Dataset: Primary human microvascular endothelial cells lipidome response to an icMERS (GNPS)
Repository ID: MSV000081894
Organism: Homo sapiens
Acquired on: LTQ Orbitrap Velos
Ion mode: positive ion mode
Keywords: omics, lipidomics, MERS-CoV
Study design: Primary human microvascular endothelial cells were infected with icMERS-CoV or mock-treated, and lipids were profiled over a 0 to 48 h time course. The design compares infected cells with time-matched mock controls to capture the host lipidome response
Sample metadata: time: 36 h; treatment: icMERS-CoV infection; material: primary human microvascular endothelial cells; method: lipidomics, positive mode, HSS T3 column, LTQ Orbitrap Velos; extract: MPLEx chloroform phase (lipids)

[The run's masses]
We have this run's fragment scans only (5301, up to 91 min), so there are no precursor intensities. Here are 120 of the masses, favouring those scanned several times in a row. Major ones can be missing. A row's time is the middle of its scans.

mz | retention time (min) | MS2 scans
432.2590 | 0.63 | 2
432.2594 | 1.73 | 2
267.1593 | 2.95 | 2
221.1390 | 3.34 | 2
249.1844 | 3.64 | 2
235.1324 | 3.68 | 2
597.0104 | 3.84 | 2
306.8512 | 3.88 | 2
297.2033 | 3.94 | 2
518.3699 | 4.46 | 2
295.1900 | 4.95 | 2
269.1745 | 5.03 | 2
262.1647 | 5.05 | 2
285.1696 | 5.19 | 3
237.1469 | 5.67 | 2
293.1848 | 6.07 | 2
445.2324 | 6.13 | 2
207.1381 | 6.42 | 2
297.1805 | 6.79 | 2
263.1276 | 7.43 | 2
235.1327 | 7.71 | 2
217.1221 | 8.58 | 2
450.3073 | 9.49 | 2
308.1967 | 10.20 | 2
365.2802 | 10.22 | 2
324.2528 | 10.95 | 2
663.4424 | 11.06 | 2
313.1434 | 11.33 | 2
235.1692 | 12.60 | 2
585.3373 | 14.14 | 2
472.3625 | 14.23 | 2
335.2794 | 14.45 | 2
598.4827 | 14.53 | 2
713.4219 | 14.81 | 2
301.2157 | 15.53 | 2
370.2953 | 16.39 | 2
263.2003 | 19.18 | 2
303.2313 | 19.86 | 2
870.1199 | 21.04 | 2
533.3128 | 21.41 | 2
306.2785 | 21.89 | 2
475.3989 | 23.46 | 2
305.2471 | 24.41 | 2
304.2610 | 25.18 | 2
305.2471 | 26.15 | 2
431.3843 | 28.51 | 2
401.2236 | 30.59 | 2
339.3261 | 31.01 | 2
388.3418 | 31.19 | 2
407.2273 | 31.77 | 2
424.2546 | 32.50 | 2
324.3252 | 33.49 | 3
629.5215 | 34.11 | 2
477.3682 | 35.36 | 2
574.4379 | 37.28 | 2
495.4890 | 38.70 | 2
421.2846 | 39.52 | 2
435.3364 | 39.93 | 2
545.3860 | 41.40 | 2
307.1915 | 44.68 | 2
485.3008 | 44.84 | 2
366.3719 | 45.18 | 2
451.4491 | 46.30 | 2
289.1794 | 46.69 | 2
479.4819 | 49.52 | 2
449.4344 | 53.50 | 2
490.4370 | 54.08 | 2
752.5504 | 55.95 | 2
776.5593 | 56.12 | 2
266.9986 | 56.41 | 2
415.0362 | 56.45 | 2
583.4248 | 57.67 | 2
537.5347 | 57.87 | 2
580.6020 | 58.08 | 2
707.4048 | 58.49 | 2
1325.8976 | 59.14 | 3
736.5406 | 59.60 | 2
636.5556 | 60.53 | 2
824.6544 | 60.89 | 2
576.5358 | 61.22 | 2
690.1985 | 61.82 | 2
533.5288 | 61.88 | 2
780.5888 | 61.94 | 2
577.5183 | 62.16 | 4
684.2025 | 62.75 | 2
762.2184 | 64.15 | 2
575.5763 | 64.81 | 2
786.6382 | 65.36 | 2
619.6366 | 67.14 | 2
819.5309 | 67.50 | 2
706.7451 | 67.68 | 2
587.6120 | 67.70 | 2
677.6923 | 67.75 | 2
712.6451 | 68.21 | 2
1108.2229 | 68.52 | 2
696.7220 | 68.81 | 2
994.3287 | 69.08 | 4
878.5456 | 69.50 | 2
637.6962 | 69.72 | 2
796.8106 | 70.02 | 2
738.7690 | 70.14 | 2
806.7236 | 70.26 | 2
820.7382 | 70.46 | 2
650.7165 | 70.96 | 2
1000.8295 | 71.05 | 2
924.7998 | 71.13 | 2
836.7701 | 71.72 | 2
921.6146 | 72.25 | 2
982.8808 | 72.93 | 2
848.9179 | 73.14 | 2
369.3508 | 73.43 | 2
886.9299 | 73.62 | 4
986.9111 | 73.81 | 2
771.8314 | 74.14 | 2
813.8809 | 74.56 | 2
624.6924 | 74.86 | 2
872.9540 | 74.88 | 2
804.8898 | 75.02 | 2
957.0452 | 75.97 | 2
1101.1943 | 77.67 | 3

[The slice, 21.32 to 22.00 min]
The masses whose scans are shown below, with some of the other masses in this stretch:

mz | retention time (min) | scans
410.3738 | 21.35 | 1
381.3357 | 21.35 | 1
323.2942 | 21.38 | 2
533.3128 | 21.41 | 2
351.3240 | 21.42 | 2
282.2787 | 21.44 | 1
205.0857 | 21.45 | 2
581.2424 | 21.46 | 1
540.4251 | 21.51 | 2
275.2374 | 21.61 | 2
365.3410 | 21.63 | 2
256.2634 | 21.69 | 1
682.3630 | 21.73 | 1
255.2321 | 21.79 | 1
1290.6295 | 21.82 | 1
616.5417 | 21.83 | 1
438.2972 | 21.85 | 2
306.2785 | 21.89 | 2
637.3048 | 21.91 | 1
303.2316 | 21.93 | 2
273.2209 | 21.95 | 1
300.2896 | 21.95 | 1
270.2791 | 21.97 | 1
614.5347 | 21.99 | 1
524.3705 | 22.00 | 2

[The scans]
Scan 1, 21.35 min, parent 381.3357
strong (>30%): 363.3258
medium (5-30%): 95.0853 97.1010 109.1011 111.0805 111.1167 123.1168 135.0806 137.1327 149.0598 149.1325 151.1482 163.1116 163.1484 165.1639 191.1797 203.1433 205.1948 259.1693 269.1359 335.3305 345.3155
Ion C24H45O3+, likely [M+H]+ of C24H44O3; structure open.
Peak assignments: 363.3258 C24H43O2+; 345.3155 C24H41O+; 335.3305 C23H43O+; 205.1948 C15H25+; 203.1433 C14H19O+; 191.1797 C14H23+; 165.1639 C12H21+; 163.1484 C12H19+; 163.1116 C11H15O+; 151.1482 C11H19+; 149.1325 C11H17+; 137.1327 C10H17+; 135.0806 C9H11O+; 123.1168 C9H15+; 111.1167 C8H15+; 111.0805 C7H11O+; 109.1011 C8H13+; 97.1010 C7H13+; 95.0853 C7H11+

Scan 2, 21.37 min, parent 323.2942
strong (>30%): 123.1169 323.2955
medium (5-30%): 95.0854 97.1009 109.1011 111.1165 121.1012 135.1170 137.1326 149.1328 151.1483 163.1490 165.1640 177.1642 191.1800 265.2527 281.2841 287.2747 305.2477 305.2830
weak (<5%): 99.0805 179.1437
The ion is C21H39O2+.
Peak assignments: 323.2955 C21H39O2+ (precursor); 305.2830 C21H37O+; 287.2747 C21H35+; 281.2841 C19H37O+; 265.2527 C18H33O+; 191.1800 C14H23+; 179.1437 C12H19O+; 177.1642 C13H21+; 165.1640 C12H21+; 163.1490 C12H19+; 151.1483 C11H19+; 149.1328 C11H17+; 137.1326 C10H17+; 135.1170 C10H15+; 123.1169 C9H15+; 121.1012 C9H13+; 111.1165 C8H15+; 109.1011 C8H13+; 99.0805 C6H11O+; 97.1009 C7H13+; 95.0854 C7H11+

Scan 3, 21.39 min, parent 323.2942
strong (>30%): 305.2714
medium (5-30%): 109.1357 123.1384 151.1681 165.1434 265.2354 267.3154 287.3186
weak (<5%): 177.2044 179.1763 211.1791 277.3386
The ion is C21H39O2+. This scan alone may not settle the call. Much of the strong signal is not assigned to this ion.

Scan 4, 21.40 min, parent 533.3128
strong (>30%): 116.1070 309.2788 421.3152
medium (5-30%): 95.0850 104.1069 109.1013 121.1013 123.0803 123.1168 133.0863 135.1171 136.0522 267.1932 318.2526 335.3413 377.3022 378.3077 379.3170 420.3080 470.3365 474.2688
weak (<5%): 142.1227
By mass alone: 135.1171 C10H15+, 133.0863 C6H13O3+, 123.1168 C9H15+, 121.1013 C9H13+, 116.1070 C6H14NO+, 109.1013 C8H13+, 104.1069 C5H14NO+, 95.0850 C7H11+.

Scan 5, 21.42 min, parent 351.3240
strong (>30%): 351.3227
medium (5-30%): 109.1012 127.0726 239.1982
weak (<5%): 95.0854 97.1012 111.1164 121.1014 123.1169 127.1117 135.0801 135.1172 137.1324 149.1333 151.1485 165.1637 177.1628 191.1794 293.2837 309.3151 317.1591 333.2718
By mass alone: 165.1637 C12H21+, 151.1485 C11H19+, 137.1324 C10H17+, 135.1172 C10H15+, 127.1117 C8H15O+, 123.1169 C9H15+, 121.1014 C9H13+, 109.1012 C8H13+, 97.1012 C7H13+, 95.0854 C7H11+.

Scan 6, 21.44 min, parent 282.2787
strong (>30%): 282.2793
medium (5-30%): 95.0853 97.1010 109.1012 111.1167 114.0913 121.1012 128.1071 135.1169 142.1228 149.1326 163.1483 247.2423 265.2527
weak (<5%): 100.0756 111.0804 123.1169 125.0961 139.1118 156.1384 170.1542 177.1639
A weak lead: FA 18:1 amide, C18H35NO, [M+H]+.
Peak assignments: 282.2793 C18H36NO+ (precursor); 265.2527 C18H33O+; 247.2423 C18H31+; 170.1542 C10H20NO+; 156.1384 C9H18NO+; 149.1326 C11H17+; 142.1228 C8H16NO+; 139.1118 C9H15O+; 135.1169 C10H15+; 128.1071 C7H14NO+; 125.0961 C8H13O+; 123.1169 C9H15+; 121.1012 C9H13+; 114.0913 C6H12NO+; 111.1167 C8H15+; 111.0804 C7H11O+; 109.1012 C8H13+; 100.0756 C5H10NO+; 97.1010 C7H13+; 95.0853 C7H11+

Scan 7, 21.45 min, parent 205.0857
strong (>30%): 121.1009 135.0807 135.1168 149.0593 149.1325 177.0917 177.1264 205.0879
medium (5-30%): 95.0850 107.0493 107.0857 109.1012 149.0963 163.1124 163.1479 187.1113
Best ion formula, uncertain: C12H13O3+.
Peak assignments: 205.0879 C12H13O3+ (precursor); 177.0917 C11H13O2+; 149.0963 C10H13O+; 149.0593 C9H9O2+; 135.0807 C9H11O+; 121.1009 C9H13+; 107.0857 C8H11+; 107.0493 C7H7O+

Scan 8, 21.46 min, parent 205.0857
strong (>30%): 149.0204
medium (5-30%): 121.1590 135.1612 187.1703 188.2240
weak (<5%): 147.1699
Best ion formula, uncertain: C12H13O3+. This scan alone may not settle the call. Much of the strong signal is not assigned to this ion.

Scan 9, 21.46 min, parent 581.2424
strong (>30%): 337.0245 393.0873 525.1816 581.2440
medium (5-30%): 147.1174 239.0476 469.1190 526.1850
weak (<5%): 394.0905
Mass differences fit C4H8 to 525.1816. By mass alone: 147.1174 C11H15+.

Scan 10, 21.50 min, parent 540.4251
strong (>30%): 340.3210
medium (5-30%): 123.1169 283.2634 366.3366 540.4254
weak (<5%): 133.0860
The ion is C31H58NO6+. Class: Fatty Acyls.
Peak assignments: 540.4254 C31H58NO6+ (precursor); 366.3366 C23H44NO2+; 340.3210 C21H42NO2+; 283.2634 C18H35O2+; 123.1169 C9H15+

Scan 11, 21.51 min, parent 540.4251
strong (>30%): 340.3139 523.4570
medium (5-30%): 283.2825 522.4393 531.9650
The ion is C31H58NO6+. This scan alone may not settle the call. Much of the strong signal is not assigned to this ion.

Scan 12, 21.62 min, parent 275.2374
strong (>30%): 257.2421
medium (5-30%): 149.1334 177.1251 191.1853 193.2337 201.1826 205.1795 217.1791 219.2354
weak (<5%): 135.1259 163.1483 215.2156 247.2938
The ion is C19H31O+. This scan alone may not settle the call. Much of the strong signal is not assigned to this ion.

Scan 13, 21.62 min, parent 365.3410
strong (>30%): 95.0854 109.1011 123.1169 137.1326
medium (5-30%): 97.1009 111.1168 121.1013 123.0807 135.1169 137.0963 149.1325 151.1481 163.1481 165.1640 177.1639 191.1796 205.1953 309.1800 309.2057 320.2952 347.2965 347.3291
Ion C24H45O2+, likely [M+H]+ of C24H44O2; structure open.
Peak assignments: 205.1953 C15H25+; 191.1796 C14H23+; 177.1639 C13H21+; 165.1640 C12H21+; 163.1481 C12H19+; 151.1481 C11H19+; 149.1325 C11H17+; 137.1326 C10H17+; 137.0963 C9H13O+; 135.1169 C10H15+; 123.1169 C9H15+; 123.0807 C8H11O+; 121.1013 C9H13+; 111.1168 C8H15+; 109.1011 C8H13+; 97.1009 C7H13+; 95.0854 C7H11+

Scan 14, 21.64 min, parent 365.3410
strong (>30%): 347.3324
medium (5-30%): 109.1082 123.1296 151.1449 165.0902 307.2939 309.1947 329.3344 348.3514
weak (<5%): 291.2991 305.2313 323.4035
Ion C24H45O2+, likely [M+H]+ of C24H44O2; structure open.
Peak assignments: 347.3324 C24H43O+

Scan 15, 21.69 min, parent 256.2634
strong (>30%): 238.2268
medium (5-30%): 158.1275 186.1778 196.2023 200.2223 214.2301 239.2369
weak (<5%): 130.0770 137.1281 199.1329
Best ion formula, uncertain: C16H34NO+.

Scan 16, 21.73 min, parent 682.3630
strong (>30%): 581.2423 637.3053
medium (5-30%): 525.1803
Mass differences fit C2H7N to 637.3053. Ranked ion formulas (unconfirmed): C31H56NO15+ 0.82. If C31H56NO15+: fragments: 637.3053 C29H49O15+, 581.2423 C25H41O15+, 525.1803 C21H33O15+.

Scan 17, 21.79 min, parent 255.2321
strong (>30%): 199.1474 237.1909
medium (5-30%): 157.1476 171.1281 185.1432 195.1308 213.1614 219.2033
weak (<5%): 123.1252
Best ion formula, uncertain: C16H31O2+. This scan alone may not settle the call. Much of the strong signal is not assigned to this ion.

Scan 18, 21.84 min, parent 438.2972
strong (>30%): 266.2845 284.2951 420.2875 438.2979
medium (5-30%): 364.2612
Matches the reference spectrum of LPE O-16:1: C21H44NO6P, ion [M+H]+. Belongs to ether lysophosphatidylethanolamine.
Peak assignments: 438.2979 C21H45NO6P+ (precursor); 420.2875 C21H43NO5P+; 364.2612 C18H39NO4P+; 284.2951 C18H38NO+; 266.2845 C18H36N+

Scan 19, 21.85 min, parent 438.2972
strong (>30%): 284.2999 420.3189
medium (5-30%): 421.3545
The ion is C21H45NO6P+. This scan alone may not settle the call. Much of the strong signal is not assigned to this ion.

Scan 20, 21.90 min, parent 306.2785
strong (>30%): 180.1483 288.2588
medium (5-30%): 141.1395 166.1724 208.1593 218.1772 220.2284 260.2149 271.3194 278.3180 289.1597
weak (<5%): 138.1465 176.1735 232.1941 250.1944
Best ion formula, uncertain: C20H36NO+. Much of the strong signal is not assigned to this ion.

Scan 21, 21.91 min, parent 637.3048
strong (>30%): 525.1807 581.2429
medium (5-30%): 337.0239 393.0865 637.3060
Mass differences fit C4H8 to 581.2429. Ranked ion formulas (unconfirmed): C29H49O15+ 0.73. The first would be C29H48O15 as [M+H]+. If C29H49O15+: fragment formulas: 581.2429 C25H41O15+, 525.1807 C21H33O15+, 393.0865 C11H21O15+.

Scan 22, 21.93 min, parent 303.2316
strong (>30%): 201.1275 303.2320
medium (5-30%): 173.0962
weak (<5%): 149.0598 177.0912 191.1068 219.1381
The ion is C20H31O2+.
Peak assignments: 303.2320 C20H31O2+ (precursor); 219.1381 C14H19O2+; 201.1275 C14H17O+; 191.1068 C12H15O2+; 177.0912 C11H13O2+; 173.0962 C12H13O+; 149.0598 C9H9O2+

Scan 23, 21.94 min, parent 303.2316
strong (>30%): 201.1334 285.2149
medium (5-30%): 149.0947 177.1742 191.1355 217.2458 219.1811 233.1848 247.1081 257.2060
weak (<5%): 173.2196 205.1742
Best ion formula, uncertain: C20H31O2+. Much of the strong signal is not assigned to this ion.

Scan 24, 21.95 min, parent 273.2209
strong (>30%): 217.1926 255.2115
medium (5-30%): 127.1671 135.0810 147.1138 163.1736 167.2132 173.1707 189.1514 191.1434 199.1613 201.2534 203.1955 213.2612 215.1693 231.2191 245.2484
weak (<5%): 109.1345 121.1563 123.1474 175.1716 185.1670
The ion is C19H29O+. Much of the strong signal is not assigned to this ion.

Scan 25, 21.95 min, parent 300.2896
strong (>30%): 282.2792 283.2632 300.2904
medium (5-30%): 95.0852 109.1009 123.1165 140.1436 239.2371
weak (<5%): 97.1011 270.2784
[M+H]+ of C18H37NO2; a weak lead is Palmitoylethanolamide, CCCCCCCCCCCCCCCC(=O)NCCO or something close to it. Class: Organonitrogen compounds.
Peak assignments: 300.2904 C18H38NO2+ (precursor); 283.2632 C18H35O2+; 282.2792 C18H36NO+; 270.2784 C17H36NO+; 239.2371 C16H31O+; 140.1436 C9H18N+; 123.1165 C9H15+; 109.1009 C8H13+; 97.1011 C7H13+; 95.0852 C7H11+

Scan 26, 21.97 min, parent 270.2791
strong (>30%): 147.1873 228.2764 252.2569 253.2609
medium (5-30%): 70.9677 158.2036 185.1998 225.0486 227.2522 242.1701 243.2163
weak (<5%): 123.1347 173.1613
Best ion formula, uncertain: C17H36NO+. This scan alone may not settle the call. Much of the strong signal is not assigned to this ion.

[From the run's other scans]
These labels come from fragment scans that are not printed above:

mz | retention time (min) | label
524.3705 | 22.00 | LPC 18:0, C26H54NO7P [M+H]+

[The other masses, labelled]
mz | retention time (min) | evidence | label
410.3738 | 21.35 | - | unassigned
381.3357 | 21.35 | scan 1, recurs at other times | probably C24H44O3 [M+H]+ (perhaps background, or a peak's tail)
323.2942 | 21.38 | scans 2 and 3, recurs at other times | C21H39O2+ (perhaps background, or a peak's tail)
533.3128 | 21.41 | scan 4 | unassigned
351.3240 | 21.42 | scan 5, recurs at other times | unassigned (perhaps background, or a peak's tail)
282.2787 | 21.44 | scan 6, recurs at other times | tentatively FA 18:1 amide, C18H35NO [M+H]+, usually a lab contaminant (perhaps background, or a peak's tail)
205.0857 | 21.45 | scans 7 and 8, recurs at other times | tentatively C12H13O3+ (perhaps background, or a peak's tail)
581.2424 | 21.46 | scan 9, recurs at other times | unassigned (perhaps background, or a peak's tail)
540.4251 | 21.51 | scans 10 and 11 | C31H58NO6+
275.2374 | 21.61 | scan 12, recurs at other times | probably C19H31O+ (the spectrum may be mixed) (perhaps background, or a peak's tail)
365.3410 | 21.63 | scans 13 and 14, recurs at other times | probably C24H44O2 [M+H]+ (perhaps background, or a peak's tail)
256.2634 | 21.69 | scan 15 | tentatively C16H34NO+
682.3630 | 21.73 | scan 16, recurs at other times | unassigned (perhaps background, or a peak's tail)
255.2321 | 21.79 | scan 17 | tentatively C16H31O2+ (the spectrum may be mixed)
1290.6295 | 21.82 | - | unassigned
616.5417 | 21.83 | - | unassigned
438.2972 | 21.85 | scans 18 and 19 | putatively LPE O-16:1, C21H44NO6P [M+H]+
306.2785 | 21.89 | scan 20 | tentatively C20H36NO+ (the spectrum may be mixed)
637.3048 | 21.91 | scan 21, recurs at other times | unassigned (perhaps background, or a peak's tail)
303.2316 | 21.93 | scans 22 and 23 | C20H31O2+
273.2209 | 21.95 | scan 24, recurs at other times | probably C19H29O+ (the spectrum may be mixed) (perhaps background, or a peak's tail)
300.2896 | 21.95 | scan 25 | tentatively Palmitoylethanolamide or an isomer, C18H37NO2 [M+H]+
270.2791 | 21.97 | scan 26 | tentatively C17H36NO+ (the spectrum may be mixed)
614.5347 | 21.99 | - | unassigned